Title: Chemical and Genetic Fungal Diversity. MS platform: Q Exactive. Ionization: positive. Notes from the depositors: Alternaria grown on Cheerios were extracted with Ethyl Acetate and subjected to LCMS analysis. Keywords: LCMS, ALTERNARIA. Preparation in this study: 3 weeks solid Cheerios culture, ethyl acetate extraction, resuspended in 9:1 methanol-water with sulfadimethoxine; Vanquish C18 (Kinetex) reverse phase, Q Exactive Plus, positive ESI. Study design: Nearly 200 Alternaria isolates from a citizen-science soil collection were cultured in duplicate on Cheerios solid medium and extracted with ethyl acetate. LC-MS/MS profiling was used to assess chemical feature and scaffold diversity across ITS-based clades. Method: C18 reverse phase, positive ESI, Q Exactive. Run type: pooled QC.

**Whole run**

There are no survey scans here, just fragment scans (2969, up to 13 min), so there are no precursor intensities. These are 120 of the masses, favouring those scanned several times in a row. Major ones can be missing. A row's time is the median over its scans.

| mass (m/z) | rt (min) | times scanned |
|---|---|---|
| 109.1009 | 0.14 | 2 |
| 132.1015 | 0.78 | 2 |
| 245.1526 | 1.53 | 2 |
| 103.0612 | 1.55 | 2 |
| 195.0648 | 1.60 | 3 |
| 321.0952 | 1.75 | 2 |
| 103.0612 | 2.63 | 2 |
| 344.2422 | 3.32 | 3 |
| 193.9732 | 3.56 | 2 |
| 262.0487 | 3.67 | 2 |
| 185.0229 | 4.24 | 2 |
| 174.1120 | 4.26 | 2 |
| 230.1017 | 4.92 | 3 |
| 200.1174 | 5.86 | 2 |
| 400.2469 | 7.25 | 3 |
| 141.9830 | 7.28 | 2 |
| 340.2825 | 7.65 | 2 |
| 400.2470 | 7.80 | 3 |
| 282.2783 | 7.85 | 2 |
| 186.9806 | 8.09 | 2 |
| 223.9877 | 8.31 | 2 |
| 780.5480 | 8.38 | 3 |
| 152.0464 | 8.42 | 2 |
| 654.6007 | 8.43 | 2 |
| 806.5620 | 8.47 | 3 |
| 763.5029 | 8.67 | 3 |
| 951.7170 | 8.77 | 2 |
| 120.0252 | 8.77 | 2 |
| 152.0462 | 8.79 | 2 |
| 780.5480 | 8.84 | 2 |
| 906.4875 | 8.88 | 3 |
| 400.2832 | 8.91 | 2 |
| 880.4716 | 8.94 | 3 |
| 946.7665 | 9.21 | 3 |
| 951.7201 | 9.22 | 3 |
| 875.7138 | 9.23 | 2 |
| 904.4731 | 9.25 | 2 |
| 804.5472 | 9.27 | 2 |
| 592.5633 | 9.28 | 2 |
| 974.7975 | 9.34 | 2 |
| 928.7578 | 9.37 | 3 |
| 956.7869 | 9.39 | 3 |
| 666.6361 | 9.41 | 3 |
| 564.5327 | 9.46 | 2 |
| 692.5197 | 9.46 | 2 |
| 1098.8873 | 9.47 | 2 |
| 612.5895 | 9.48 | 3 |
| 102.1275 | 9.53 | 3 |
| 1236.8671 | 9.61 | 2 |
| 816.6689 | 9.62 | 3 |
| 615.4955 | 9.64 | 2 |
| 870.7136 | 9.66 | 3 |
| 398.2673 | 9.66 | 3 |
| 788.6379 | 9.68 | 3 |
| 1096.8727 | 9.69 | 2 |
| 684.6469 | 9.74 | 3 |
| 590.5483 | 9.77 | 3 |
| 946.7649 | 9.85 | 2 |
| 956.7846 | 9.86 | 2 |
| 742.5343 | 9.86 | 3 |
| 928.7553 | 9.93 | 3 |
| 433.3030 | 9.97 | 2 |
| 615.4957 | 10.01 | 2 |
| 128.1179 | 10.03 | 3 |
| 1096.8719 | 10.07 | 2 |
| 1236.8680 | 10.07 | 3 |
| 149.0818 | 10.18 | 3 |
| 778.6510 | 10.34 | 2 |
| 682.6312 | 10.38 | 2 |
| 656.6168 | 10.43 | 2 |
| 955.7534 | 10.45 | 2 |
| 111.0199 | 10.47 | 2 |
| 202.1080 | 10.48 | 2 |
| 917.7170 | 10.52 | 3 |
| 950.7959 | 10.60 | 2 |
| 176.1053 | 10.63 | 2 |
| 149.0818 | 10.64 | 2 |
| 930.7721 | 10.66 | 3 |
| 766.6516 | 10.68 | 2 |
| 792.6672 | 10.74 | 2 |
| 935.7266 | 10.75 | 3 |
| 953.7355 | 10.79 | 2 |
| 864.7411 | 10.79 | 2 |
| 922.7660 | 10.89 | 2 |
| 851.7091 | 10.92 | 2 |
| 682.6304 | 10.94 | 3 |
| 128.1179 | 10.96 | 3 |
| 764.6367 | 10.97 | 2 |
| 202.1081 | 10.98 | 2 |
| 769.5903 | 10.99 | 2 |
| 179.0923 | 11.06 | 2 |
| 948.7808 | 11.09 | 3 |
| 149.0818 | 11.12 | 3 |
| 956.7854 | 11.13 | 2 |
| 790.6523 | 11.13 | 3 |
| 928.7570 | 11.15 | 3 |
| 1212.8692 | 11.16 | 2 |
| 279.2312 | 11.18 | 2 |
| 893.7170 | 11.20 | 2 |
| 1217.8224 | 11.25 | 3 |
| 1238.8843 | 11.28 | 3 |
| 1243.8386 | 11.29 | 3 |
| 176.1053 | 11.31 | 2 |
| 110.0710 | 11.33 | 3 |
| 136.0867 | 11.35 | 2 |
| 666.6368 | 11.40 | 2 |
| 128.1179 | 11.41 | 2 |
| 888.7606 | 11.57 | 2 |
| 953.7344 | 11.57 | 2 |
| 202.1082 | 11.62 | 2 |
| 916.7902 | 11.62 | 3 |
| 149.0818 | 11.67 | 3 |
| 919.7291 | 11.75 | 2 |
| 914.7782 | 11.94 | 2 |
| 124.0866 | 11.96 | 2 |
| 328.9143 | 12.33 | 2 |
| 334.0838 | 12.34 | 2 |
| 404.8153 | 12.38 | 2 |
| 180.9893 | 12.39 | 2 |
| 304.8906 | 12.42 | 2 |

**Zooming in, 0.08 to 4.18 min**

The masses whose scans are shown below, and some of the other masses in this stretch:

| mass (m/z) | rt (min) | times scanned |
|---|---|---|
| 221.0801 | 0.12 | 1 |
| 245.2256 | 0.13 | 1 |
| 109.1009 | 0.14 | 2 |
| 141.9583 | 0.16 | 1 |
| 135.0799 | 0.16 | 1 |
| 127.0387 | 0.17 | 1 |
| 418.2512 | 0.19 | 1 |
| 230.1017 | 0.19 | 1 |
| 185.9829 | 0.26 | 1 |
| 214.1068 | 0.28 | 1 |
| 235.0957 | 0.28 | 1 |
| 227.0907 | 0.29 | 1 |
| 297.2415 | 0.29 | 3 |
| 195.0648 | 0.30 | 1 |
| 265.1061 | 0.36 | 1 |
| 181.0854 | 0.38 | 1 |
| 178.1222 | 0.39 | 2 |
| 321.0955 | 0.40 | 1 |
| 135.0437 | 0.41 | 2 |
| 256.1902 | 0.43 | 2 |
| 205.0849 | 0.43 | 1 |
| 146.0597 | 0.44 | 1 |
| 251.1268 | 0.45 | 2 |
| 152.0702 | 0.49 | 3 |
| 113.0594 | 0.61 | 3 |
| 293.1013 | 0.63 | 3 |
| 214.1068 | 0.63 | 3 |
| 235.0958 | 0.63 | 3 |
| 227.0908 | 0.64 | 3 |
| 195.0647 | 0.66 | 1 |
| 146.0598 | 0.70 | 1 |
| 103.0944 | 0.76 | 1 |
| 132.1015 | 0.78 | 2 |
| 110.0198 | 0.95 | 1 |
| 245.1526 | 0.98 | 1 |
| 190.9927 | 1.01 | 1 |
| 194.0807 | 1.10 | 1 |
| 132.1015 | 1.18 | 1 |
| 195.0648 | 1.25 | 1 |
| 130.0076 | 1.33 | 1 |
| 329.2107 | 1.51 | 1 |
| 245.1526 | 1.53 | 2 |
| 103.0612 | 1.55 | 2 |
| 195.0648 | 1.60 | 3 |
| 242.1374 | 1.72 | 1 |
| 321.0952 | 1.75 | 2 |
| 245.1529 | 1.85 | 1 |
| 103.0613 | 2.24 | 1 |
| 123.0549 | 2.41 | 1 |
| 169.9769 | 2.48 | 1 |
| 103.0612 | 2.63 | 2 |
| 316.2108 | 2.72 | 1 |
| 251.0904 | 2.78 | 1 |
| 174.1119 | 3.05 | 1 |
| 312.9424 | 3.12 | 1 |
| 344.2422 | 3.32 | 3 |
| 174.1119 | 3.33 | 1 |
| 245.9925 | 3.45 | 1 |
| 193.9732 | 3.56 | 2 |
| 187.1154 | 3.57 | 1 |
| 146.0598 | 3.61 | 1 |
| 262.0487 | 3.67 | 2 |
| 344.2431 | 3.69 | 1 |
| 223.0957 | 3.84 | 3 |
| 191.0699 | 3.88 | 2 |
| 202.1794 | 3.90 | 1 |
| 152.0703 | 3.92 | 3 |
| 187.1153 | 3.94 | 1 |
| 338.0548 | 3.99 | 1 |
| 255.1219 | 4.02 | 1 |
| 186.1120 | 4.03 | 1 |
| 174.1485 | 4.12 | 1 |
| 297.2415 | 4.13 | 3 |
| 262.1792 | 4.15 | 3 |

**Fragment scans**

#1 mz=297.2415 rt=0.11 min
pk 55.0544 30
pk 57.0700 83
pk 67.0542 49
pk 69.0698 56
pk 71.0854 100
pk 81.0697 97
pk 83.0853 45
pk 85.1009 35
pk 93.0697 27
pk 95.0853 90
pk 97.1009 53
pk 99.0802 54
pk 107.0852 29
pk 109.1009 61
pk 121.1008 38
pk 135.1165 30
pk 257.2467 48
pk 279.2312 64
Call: Composition C18H33O3+; not identified further.
Assigned peaks: 55.0544 C4H7+ | 57.0700 C4H9+ | 67.0542 C5H7+ | 69.0698 C5H9+ | 71.0854 C5H11+ | 81.0697 C6H9+ | 83.0853 C6H11+ | 85.1009 C6H13+ | 93.0697 C7H9+ | 95.0853 C7H11+ | 97.1009 C7H13+ | 99.0802 C6H11O+ (loss of C12H22O2) | 107.0852 C8H11+ (loss of C10H22O3) | 109.1009 C8H13+ (loss of C10H20O3) | 121.1008 C9H13+ (loss of C9H20O3) | 135.1165 C10H15+ (loss of C8H18O3) | 279.2312 C18H31O2+ (loss of H2O)

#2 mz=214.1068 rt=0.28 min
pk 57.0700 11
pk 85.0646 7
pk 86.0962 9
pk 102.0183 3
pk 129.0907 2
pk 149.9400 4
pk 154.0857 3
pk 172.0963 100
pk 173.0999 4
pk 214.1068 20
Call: Composition C10H16NO4+; not identified further.
Assigned peaks: 57.0700 C4H9+ (loss of C6H7NO4) | 85.0646 C5H9O+ (loss of C5H7NO3) | 86.0962 C5H12N+ (loss of C5H4O4) | 172.0963 C8H14NO3+ (loss of C2H2O) | 214.1068 precursor

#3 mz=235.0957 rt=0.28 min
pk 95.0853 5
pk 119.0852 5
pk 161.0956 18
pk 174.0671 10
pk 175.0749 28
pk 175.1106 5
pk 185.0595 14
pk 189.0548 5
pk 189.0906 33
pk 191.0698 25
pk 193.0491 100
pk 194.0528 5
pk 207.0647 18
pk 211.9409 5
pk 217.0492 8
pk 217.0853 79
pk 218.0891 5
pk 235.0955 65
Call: Likely formula C13H14O4 ([M+H]+, ion C13H15O4+).
Assigned peaks: 95.0853 C7H11+ (loss of C6H4O4) | 119.0852 C9H11+ (loss of C4H4O4) | 161.0956 C11H13O+ (loss of C2H2O3) | 175.0749 C11H11O2+ (loss of C2H4O2) | 185.0595 C12H9O2+ | 189.0548 C11H9O3+ (loss of C2H6O) | 189.0906 C12H13O2+ (loss of CH2O2) | 191.0698 C11H11O3+ (loss of C2H4O) | 193.0491 C10H9O4+ (loss of C3H6) | 207.0647 C11H11O4+ (loss of C2H4) | 217.0853 C13H13O3+ (loss of H2O) | 235.0955 precursor

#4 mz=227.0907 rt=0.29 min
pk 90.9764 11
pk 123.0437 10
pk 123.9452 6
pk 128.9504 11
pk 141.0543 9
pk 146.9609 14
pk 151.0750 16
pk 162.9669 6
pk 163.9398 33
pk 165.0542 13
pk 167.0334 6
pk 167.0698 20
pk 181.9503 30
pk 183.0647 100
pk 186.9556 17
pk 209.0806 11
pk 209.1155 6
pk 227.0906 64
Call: Likely formula C11H14O5 ([M+H]+, ion C11H15O5+).
Assigned peaks: 123.0437 C7H7O2+ (loss of C4H8O3) | 141.0543 C7H9O3+ (loss of C4H6O2) | 151.0750 C9H11O2+ (loss of C2H4O3) | 165.0542 C9H9O3+ (loss of C2H6O2) | 167.0334 C8H7O4+ (loss of C3H8O) | 167.0698 C9H11O3+ (loss of C2H4O2) | 183.0647 C9H11O4+ (loss of C2H4O) | 209.0806 C11H13O4+ (loss of H2O) | 227.0906 precursor
Ranked candidates for C11H14O5 [M+H]+: pyrenocine B, COc1cc(=O)oc(C)c1C(=O)CC(C)O, p=26% | Cc1c(O)c2c(oc1=O)C(C)(O)C(C)OC2, p=4% | not listed, p=70%

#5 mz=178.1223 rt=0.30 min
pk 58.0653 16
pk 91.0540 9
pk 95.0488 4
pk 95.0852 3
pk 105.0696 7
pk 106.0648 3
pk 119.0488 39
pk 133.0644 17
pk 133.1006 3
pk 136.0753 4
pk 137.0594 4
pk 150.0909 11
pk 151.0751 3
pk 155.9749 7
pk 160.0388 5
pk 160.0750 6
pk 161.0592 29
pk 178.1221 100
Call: Composition C11H16NO+; not identified further.
Assigned peaks: 58.0653 C3H8N+ (loss of C8H8O) | 91.0540 C7H7+ (loss of C4H9NO) | 95.0488 C6H7O+ (loss of C5H9N) | 95.0852 C7H11+ (loss of C4H5NO) | 105.0696 C8H9+ (loss of C3H7NO) | 106.0648 C7H8N+ (loss of C4H8O) | 119.0488 C8H7O+ (loss of C3H9N) | 133.0644 C9H9O+ (loss of C2H7N) | 133.1006 C10H13+ (loss of CH3NO) | 136.0753 C8H10NO+ (loss of C3H6) | 150.0909 C9H12NO+ (loss of C2H4) | 178.1221 precursor
Ranked candidates for C11H16NO [M]+: (2-formylphenyl)methyl-trimethylazanium, C[N+](C)(C)Cc1ccccc1C=O, p=25% | trimethyl(phenacyl)azanium, C[N+](C)(C)CC(=O)c1ccccc1, p=4% | (3-formylphenyl)methyl-trimethylazanium, C[N+](C)(C)Cc1cccc(C=O)c1, p=3% | not listed, p=68%

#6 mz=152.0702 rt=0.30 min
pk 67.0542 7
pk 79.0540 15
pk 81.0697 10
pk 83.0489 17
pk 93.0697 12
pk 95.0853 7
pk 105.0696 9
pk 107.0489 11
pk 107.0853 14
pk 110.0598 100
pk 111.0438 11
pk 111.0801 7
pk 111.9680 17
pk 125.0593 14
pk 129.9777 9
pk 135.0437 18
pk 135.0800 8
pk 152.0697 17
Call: Composition C8H10NO2+; not identified further.
Assigned peaks: 67.0542 C5H7+ (loss of C3H3NO2) | 79.0540 C6H7+ (loss of C2H3NO2) | 81.0697 C6H9+ (loss of C2HNO2) | 83.0489 C5H7O+ (loss of C3H3NO) | 93.0697 C7H9+ (loss of CHNO2) | 107.0489 C7H7O+ (loss of CH3NO) | 110.0598 C6H8NO+ (loss of C2H2O) | 111.0438 C6H7O2+ (loss of C2H3N) | 125.0593 C7H9O2+ (loss of HCN) | 135.0437 C8H7O2+ (loss of NH3) | 152.0697 precursor

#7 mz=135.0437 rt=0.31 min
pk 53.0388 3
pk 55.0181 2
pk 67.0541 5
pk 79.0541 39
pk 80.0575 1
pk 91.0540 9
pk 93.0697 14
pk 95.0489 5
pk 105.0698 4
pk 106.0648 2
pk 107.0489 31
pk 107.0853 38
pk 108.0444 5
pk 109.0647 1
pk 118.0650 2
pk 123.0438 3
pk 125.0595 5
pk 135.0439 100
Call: Composition C8H7O2+; not identified further.
Assigned peaks: 53.0388 C4H5+ (loss of C4H2O2) | 55.0181 C3H3O+ (loss of C5H4O) | 79.0541 C6H7+ (loss of C2O2) | 91.0540 C7H7+ (loss of CO2) | 107.0489 C7H7O+ (loss of CO) | 135.0439 precursor

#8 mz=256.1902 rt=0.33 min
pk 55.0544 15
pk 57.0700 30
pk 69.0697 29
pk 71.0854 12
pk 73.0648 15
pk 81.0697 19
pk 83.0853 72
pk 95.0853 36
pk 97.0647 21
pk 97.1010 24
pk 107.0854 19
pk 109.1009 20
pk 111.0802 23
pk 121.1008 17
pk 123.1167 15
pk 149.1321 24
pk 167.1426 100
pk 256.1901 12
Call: Composition C14H26NO3+; not identified further.
Assigned peaks: 55.0544 C4H7+ | 57.0700 C4H9+ (loss of C10H17NO3) | 69.0697 C5H9+ (loss of C9H17NO3) | 71.0854 C5H11+ (loss of C9H15NO3) | 73.0648 C4H9O+ (loss of C10H17NO2) | 81.0697 C6H9+ (loss of C8H17NO3) | 83.0853 C6H11+ (loss of C8H15NO3) | 95.0853 C7H11+ (loss of C7H15NO3) | 97.0647 C6H9O+ (loss of C8H17NO2) | 97.1010 C7H13+ (loss of C7H13NO3) | 107.0854 C8H11+ (loss of C6H15NO3) | 109.1009 C8H13+ (loss of C6H13NO3) | 111.0802 C7H11O+ (loss of C7H15NO2) | 121.1008 C9H13+ (loss of C5H13NO3) | 123.1167 C9H15+ (loss of C5H11NO3) | 149.1321 C11H17+ (loss of C3H9NO3) | 167.1426 C11H19O+ (loss of C3H7NO2) | 256.1901 precursor

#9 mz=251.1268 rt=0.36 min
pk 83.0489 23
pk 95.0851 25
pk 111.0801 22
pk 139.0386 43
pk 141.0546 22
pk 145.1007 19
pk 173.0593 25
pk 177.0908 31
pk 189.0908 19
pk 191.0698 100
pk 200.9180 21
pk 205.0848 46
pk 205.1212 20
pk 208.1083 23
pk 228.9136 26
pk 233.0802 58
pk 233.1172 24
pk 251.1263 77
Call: Composition C14H19O4+; not identified further.
Assigned peaks: 83.0489 C5H7O+ (loss of C9H12O3) | 95.0851 C7H11+ (loss of C7H8O4) | 111.0801 C7H11O+ (loss of C7H8O3) | 139.0386 C7H7O3+ (loss of C7H12O) | 141.0546 C7H9O3+ (loss of C7H10O) | 145.1007 C11H13+ (loss of C3H6O4) | 173.0593 C11H9O2+ | 177.0908 C11H13O2+ (loss of C3H6O2) | 189.0908 C12H13O2+ (loss of C2H6O2) | 191.0698 C11H11O3+ (loss of C3H8O) | 205.0848 C12H13O3+ (loss of C2H6O) | 205.1212 C13H17O2+ (loss of CH2O2) | 208.1083 C12H16O3+• | 233.1172 C14H17O3+ (loss of H2O) | 251.1263 precursor

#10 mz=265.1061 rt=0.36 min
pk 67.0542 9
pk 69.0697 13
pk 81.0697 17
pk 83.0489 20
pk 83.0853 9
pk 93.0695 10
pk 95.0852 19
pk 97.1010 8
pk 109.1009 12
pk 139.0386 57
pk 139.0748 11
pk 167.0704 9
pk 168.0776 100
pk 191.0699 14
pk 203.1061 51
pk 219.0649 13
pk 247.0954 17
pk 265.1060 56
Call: Composition C14H17O5+; not identified further.
Assigned peaks: 67.0542 C5H7+ (loss of C9H10O5) | 69.0697 C5H9+ (loss of C9H8O5) | 81.0697 C6H9+ (loss of C8H8O5) | 83.0489 C5H7O+ (loss of C9H10O4) | 83.0853 C6H11+ (loss of C8H6O5) | 93.0695 C7H9+ (loss of C7H8O5) | 95.0852 C7H11+ (loss of C7H6O5) | 97.1010 C7H13+ (loss of C7H4O5) | 109.1009 C8H13+ (loss of C6H4O5) | 139.0386 C7H7O3+ (loss of C7H10O2) | 139.0748 C8H11O2+ (loss of C6H6O3) | 167.0704 C9H11O3+ (loss of C5H6O2) | 168.0776 C9H12O3+• | 191.0699 C11H11O3+ (loss of C3H6O2) | 203.1061 C13H15O2+ (loss of CH2O3) | 219.0649 C12H11O4+ (loss of C2H6O) | 247.0954 C14H15O4+ (loss of H2O) | 265.1060 precursor

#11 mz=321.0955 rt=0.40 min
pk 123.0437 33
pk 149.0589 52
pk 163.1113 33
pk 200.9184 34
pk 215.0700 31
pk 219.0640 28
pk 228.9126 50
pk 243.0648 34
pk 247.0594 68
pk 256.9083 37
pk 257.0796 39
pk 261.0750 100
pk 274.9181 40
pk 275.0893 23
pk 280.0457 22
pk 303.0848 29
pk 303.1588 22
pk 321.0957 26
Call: Best ion formula, uncertain: C16H17O7+.
Assigned peaks: 123.0437 C7H7O2+ (loss of C9H10O5) | 149.0589 C9H9O2+ (loss of C7H8O5) | 215.0700 C13H11O3+ (loss of C3H6O4) | 219.0640 C12H11O4+ (loss of C4H6O3) | 243.0648 C14H11O4+ (loss of C2H6O3) | 247.0594 C13H11O5+ (loss of C3H6O2) | 257.0796 C15H13O4+ (loss of CH2O2 + H2O) | 261.0750 C14H13O5+ (loss of C2H4O2) | 303.0848 C16H15O6+ (loss of H2O) | 321.0957 precursor

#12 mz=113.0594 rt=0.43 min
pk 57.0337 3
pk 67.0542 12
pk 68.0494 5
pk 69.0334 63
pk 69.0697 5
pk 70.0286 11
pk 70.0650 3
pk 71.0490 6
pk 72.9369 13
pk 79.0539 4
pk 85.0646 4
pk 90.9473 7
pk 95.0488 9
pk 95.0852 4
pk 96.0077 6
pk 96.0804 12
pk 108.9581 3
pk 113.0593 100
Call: Composition C6H9O2+; not identified further.
Assigned peaks: 57.0337 C3H5O+ (loss of C3H4O) | 67.0542 C5H7+ (loss of CH2O2) | 69.0334 C4H5O+ (loss of C2H4O) | 69.0697 C5H9+ (loss of CO2) | 71.0490 C4H7O+ (loss of C2H2O) | 85.0646 C5H9O+ (loss of CO) | 95.0488 C6H7O+ (loss of H2O) | 113.0593 precursor
Ranked candidates for C6H10O3 [M+H-H2O]+: (Hydroxyethyl)methacrylate, C=C(C)C(=O)OCCO, p=14% | not listed, p=86%

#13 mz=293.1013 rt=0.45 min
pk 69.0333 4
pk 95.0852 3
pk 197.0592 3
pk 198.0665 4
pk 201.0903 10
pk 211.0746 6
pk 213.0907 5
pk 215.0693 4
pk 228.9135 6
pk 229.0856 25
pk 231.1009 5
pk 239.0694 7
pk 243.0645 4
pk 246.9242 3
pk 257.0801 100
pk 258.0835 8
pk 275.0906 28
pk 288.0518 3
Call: Level 2: Altenuene | C15H16O6 | [M+H]+ | COc1cc(O)c2c(c1)C1=CC(O)C(O)CC1(C)OC2=O. (Organoheterocyclic compounds / Benzopyrans).
Assigned peaks: 69.0333 C4H5O+ | 197.0592 C13H9O2+ | 201.0903 C13H13O2+ (loss of C2H4O4) | 211.0746 C14H11O2+ | 213.0907 C14H13O2+ (loss of CH4O4) | 215.0693 C13H11O3+ (loss of C2H6O3) | 229.0856 C14H13O3+ (loss of CH2O2 + H2O) | 231.1009 C14H15O3+ (loss of CH2O3) | 239.0694 C15H11O3+ (loss of 3 H2O) | 257.0801 C15H13O4+ (loss of 2 H2O) | 275.0906 C15H15O5+ (loss of H2O)

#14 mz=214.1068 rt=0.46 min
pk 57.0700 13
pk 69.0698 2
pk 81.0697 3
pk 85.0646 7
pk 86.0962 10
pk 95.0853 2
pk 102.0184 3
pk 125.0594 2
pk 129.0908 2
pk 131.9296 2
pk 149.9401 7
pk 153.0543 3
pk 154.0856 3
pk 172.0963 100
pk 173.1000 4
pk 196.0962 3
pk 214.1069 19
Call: Composition C10H16NO4+; not identified further.
Assigned peaks: 57.0700 C4H9+ (loss of C6H7NO4) | 85.0646 C5H9O+ (loss of C5H7NO3) | 86.0962 C5H12N+ (loss of C5H4O4) | 172.0963 C8H14NO3+ (loss of C2H2O) | 214.1069 precursor

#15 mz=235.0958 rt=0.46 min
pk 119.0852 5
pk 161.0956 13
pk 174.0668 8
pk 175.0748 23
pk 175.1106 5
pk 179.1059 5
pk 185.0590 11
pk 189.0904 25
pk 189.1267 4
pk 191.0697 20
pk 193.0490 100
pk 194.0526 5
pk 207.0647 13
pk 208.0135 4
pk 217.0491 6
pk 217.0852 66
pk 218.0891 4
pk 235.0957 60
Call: Likely formula C13H14O4 ([M+H]+, ion C13H15O4+).
Assigned peaks: 119.0852 C9H11+ (loss of C4H4O4) | 161.0956 C11H13O+ (loss of C2H2O3) | 175.0748 C11H11O2+ (loss of C2H4O2) | 179.1059 C11H15O2+ (loss of C2O2) | 185.0590 C12H9O2+ | 189.0904 C12H13O2+ (loss of CH2O2) | 191.0697 C11H11O3+ (loss of C2H4O) | 193.0490 C10H9O4+ (loss of C3H6) | 207.0647 C11H11O4+ (loss of C2H4) | 217.0852 C13H13O3+ (loss of H2O) | 235.0957 precursor

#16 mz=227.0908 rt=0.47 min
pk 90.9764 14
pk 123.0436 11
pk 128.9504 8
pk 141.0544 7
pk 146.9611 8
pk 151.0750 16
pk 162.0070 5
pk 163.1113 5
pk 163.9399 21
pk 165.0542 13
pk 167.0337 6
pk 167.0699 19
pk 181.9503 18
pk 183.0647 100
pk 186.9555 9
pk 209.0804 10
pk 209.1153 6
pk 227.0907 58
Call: Likely formula C11H14O5 ([M+H]+, ion C11H15O5+).
Assigned peaks: 123.0436 C7H7O2+ (loss of C4H8O3) | 141.0544 C7H9O3+ (loss of C4H6O2) | 151.0750 C9H11O2+ (loss of C2H4O3) | 165.0542 C9H9O3+ (loss of C2H6O2) | 167.0337 C8H7O4+ (loss of C3H8O) | 167.0699 C9H11O3+ (loss of C2H4O2) | 183.0647 C9H11O4+ (loss of C2H4O) | 209.0804 C11H13O4+ (loss of H2O) | 227.0907 precursor
Ranked candidates for C11H14O5 [M+H]+: pyrenocine B, COc1cc(=O)oc(C)c1C(=O)CC(C)O, p=26% | Cc1c(O)c2c(oc1=O)C(C)(O)C(C)OC2, p=4% | not listed, p=70%

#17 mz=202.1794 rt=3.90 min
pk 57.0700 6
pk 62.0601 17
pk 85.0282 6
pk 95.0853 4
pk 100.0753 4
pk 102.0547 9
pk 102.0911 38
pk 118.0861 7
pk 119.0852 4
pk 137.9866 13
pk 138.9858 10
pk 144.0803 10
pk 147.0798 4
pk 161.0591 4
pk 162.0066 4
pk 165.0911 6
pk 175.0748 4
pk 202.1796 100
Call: Likely formula C11H23NO2 ([M+H]+, ion C11H24NO2+).
Assigned peaks: 57.0700 C4H9+ (loss of C7H15NO2) | 62.0601 C2H8NO+ (loss of C9H16O) | 85.0282 C4H5O2+ | 95.0853 C7H11+ | 100.0753 C5H10NO+ (loss of C6H14O) | 102.0547 C4H8NO2+ (loss of C7H16) | 102.0911 C5H12NO+ (loss of C6H12O) | 118.0861 C5H12NO2+ (loss of C6H12) | 202.1796 precursor
Ranked candidates for C11H23NO2 [M+H]+: 4-Hydroxy-1-(2-hydroxyethyl)-2,2,6,6-tetramethylpiperidine, CC1(C)CC(O)CC(C)(C)N1CCO, p=22% | not listed, p=78%

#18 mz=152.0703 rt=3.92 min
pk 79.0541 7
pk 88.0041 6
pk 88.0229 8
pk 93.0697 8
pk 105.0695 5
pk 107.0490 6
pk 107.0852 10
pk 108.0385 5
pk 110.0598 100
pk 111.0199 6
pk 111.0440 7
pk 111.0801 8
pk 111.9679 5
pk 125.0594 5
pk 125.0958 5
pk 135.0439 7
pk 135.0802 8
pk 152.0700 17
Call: Likely formula C8H9NO2 ([M+H]+, ion C8H10NO2+).
Assigned peaks: 79.0541 C6H7+ (loss of C2H3NO2) | 93.0697 C7H9+ (loss of CHNO2) | 107.0490 C7H7O+ (loss of CH3NO) | 110.0598 C6H8NO+ (loss of C2H2O) | 111.0440 C6H7O2+ (loss of C2H3N) | 125.0594 C7H9O2+ (loss of HCN) | 135.0439 C8H7O2+ (loss of NH3) | 152.0700 precursor
Ranked candidates for C8H9NO2 [M+H]+: Acetaminophen, CC(=O)Nc1ccc(O)cc1, p=26% | 3-Acetamidophenol, CC(=O)Nc1cccc(O)c1, p=8% | not listed, p=66%

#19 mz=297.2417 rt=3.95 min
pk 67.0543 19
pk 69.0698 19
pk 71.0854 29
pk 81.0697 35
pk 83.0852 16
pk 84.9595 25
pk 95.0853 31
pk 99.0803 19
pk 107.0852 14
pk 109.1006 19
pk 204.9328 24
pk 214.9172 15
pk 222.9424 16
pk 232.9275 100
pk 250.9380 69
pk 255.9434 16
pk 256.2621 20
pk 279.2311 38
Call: Composition C18H33O3+; not identified further. Much of the strong signal is not assigned to this ion.

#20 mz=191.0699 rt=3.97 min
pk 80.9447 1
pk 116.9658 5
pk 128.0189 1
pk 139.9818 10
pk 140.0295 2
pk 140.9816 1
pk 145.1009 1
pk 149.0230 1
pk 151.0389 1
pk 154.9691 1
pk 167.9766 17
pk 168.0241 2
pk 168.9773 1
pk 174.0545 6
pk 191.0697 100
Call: Best ion formula, uncertain: C11H11O3+. This scan alone may not settle the call.

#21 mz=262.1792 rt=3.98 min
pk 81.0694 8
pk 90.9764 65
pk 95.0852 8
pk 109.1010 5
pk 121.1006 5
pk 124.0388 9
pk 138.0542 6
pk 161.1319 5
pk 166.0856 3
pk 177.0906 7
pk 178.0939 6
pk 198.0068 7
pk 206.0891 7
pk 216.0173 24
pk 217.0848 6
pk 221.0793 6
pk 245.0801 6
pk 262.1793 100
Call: Best ion formula, uncertain: C16H24NO2+. This scan alone may not settle the call.

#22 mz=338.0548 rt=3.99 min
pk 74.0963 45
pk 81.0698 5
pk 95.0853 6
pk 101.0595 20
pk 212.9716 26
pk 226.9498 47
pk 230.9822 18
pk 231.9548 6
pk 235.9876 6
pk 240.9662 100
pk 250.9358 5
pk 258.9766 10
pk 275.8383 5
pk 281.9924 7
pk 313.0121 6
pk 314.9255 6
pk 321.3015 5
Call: Reads as inorganic or metal-containing ion.

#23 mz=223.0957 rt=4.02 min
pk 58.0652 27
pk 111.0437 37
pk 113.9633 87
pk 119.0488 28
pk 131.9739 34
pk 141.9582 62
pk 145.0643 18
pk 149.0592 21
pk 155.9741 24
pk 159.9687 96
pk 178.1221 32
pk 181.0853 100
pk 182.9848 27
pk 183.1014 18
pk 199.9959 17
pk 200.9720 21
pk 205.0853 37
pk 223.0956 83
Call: Likely formula C12H14O4 ([M+H]+, ion C12H15O4+).

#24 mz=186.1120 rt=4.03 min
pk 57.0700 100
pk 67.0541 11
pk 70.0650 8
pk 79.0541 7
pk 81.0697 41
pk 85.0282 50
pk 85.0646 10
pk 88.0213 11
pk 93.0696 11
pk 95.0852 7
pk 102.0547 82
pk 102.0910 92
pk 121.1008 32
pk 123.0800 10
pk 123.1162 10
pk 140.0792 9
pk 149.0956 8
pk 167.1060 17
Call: Likely formula C9H15NO3 ([M+H]+, ion C9H16NO3+).
Assigned peaks: 57.0700 C4H9+ (loss of C5H7NO3) | 67.0541 C5H7+ (loss of C4H9NO3) | 70.0650 C4H8N+ (loss of C5H8O3) | 79.0541 C6H7+ (loss of C3H9NO3) | 81.0697 C6H9+ (loss of C3H7NO3) | 85.0282 C4H5O2+ (loss of C5H11NO) | 85.0646 C5H9O+ (loss of C4H7NO2) | 93.0696 C7H9+ (loss of C2H7NO3) | 95.0852 C7H11+ (loss of C2H5NO3) | 102.0547 C4H8NO2+ (loss of C5H8O) | 102.0910 C5H12NO+ (loss of C4H4O2) | 123.0800 C8H11O+ (loss of CH5NO2)
Ranked candidates for C9H15NO3 [M+H]+: CC(=O)CC(=O)NC(=O)CC(C)C (in silico), p=7% | 2-methyl-N-(3-oxobutanoyl)butanamide, CCC(C)C(=O)NC(=O)CC(C)=O, p=6% | N-(3-oxobutanoyl)pentanamide, CCCCC(=O)NC(=O)CC(C)=O, p=4% | not listed, p=83%

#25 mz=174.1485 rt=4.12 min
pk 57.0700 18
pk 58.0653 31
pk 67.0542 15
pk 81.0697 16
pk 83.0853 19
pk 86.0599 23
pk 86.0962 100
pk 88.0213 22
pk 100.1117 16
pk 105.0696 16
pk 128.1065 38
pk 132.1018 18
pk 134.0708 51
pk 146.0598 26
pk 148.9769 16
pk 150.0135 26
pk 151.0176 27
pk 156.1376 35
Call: Composition C9H20NO2+; not identified further.
Assigned peaks: 57.0700 C4H9+ (loss of C5H11NO2) | 58.0653 C3H8N+ (loss of C6H12O2) | 67.0542 C5H7+ | 81.0697 C6H9+ | 83.0853 C6H11+ (loss of C3H9NO2) | 86.0599 C4H8NO+ (loss of C5H12O) | 86.0962 C5H12N+ (loss of C4H8O2) | 100.1117 C6H14N+ (loss of C3H6O2) | 128.1065 C7H14NO+ (loss of C2H6O) | 132.1018 C6H14NO2+ (loss of C3H6) | 156.1376 C9H18NO+ (loss of H2O)

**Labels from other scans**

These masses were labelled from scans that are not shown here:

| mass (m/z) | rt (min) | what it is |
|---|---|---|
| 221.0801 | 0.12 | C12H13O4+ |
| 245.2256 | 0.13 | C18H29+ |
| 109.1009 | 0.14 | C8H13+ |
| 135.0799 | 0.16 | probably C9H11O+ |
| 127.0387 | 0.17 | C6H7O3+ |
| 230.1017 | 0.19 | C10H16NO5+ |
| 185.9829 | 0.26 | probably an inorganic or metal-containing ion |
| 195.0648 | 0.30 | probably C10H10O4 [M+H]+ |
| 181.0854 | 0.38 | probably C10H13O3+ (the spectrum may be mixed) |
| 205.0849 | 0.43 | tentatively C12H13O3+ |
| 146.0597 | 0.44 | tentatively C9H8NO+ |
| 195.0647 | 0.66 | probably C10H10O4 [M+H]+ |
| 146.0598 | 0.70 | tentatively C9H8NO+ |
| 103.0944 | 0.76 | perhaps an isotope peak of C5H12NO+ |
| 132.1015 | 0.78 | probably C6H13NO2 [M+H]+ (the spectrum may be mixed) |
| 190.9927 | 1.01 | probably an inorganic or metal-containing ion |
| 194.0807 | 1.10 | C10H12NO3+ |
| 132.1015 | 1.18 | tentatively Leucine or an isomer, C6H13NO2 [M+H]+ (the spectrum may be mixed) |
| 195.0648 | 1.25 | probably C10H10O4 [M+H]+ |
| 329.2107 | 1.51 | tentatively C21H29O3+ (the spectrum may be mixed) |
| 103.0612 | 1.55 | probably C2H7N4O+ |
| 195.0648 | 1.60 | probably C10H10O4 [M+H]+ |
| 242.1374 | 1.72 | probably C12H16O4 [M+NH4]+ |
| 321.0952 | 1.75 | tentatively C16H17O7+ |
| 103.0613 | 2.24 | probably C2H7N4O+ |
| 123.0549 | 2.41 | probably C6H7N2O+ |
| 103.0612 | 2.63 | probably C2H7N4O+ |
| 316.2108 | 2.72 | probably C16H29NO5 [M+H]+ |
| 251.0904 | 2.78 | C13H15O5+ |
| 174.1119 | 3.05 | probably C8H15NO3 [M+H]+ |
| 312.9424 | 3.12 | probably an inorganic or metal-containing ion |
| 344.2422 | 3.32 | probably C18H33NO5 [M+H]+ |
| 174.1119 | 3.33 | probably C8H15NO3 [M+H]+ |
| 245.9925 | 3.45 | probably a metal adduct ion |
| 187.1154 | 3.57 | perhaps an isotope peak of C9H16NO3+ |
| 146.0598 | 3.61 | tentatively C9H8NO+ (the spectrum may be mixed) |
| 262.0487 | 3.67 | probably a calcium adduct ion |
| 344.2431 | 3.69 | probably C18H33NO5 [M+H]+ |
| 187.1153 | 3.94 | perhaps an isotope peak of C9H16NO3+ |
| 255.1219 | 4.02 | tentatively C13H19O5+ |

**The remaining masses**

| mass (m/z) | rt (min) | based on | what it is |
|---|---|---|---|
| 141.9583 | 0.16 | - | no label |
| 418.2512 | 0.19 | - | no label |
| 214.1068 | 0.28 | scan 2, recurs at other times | C10H16NO4+ (perhaps background, or a peak's tail) |
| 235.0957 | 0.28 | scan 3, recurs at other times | probably C13H14O4 [M+H]+ (perhaps background, or a peak's tail) |
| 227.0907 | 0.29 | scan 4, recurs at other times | probably C11H14O5 [M+H]+ (perhaps background, or a peak's tail) |
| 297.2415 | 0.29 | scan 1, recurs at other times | C18H33O3+ (perhaps background, or a peak's tail) |
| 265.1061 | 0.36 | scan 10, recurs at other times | C14H17O5+ (perhaps background, or a peak's tail) |
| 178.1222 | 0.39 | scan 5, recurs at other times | C11H16NO+ (perhaps background, or a peak's tail) |
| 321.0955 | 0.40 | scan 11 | tentatively C16H17O7+ |
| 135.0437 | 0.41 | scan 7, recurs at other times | C8H7O2+ (perhaps background, or a peak's tail) |
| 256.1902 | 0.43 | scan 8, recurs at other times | C14H26NO3+ (perhaps background, or a peak's tail) |
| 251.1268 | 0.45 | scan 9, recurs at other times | C14H19O4+ (perhaps background, or a peak's tail) |
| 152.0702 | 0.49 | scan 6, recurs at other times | C8H10NO2+ (perhaps background, or a peak's tail) |
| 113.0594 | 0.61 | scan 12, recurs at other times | C6H9O2+ (perhaps background, or a peak's tail) |
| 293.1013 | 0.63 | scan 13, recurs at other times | putatively Altenuene, C15H16O6 [M+H]+ (perhaps background, or a peak's tail) |
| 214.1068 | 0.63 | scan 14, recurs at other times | C10H16NO4+ (perhaps background, or a peak's tail) |
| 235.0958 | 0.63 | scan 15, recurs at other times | probably C13H14O4 [M+H]+ (perhaps background, or a peak's tail) |
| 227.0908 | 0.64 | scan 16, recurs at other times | probably C11H14O5 [M+H]+ (perhaps background, or a peak's tail) |
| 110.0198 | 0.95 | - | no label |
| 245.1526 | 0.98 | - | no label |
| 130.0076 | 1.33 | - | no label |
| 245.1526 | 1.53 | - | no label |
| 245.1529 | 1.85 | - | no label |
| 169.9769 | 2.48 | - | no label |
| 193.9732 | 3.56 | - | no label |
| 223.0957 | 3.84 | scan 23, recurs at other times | probably C12H14O4 [M+H]+ (perhaps background, or a peak's tail) |
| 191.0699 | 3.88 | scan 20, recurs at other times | tentatively C11H11O3+ (perhaps background, or a peak's tail) |
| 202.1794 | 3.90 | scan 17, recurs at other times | probably C11H23NO2 [M+H]+ (perhaps background, or a peak's tail) |
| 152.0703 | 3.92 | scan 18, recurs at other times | probably C8H9NO2 [M+H]+ (perhaps background, or a peak's tail) |
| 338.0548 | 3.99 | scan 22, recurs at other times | probably an inorganic or metal-containing ion (perhaps background, or a peak's tail) |
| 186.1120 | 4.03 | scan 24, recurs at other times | probably C9H15NO3 [M+H]+ (perhaps background, or a peak's tail) |
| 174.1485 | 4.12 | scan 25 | C9H20NO2+ |
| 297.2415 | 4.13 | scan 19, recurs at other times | probably C18H33O3+ (the spectrum may be mixed) (perhaps background, or a peak's tail) |
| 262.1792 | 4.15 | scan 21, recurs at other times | tentatively C16H24NO2+ (perhaps background, or a peak's tail) |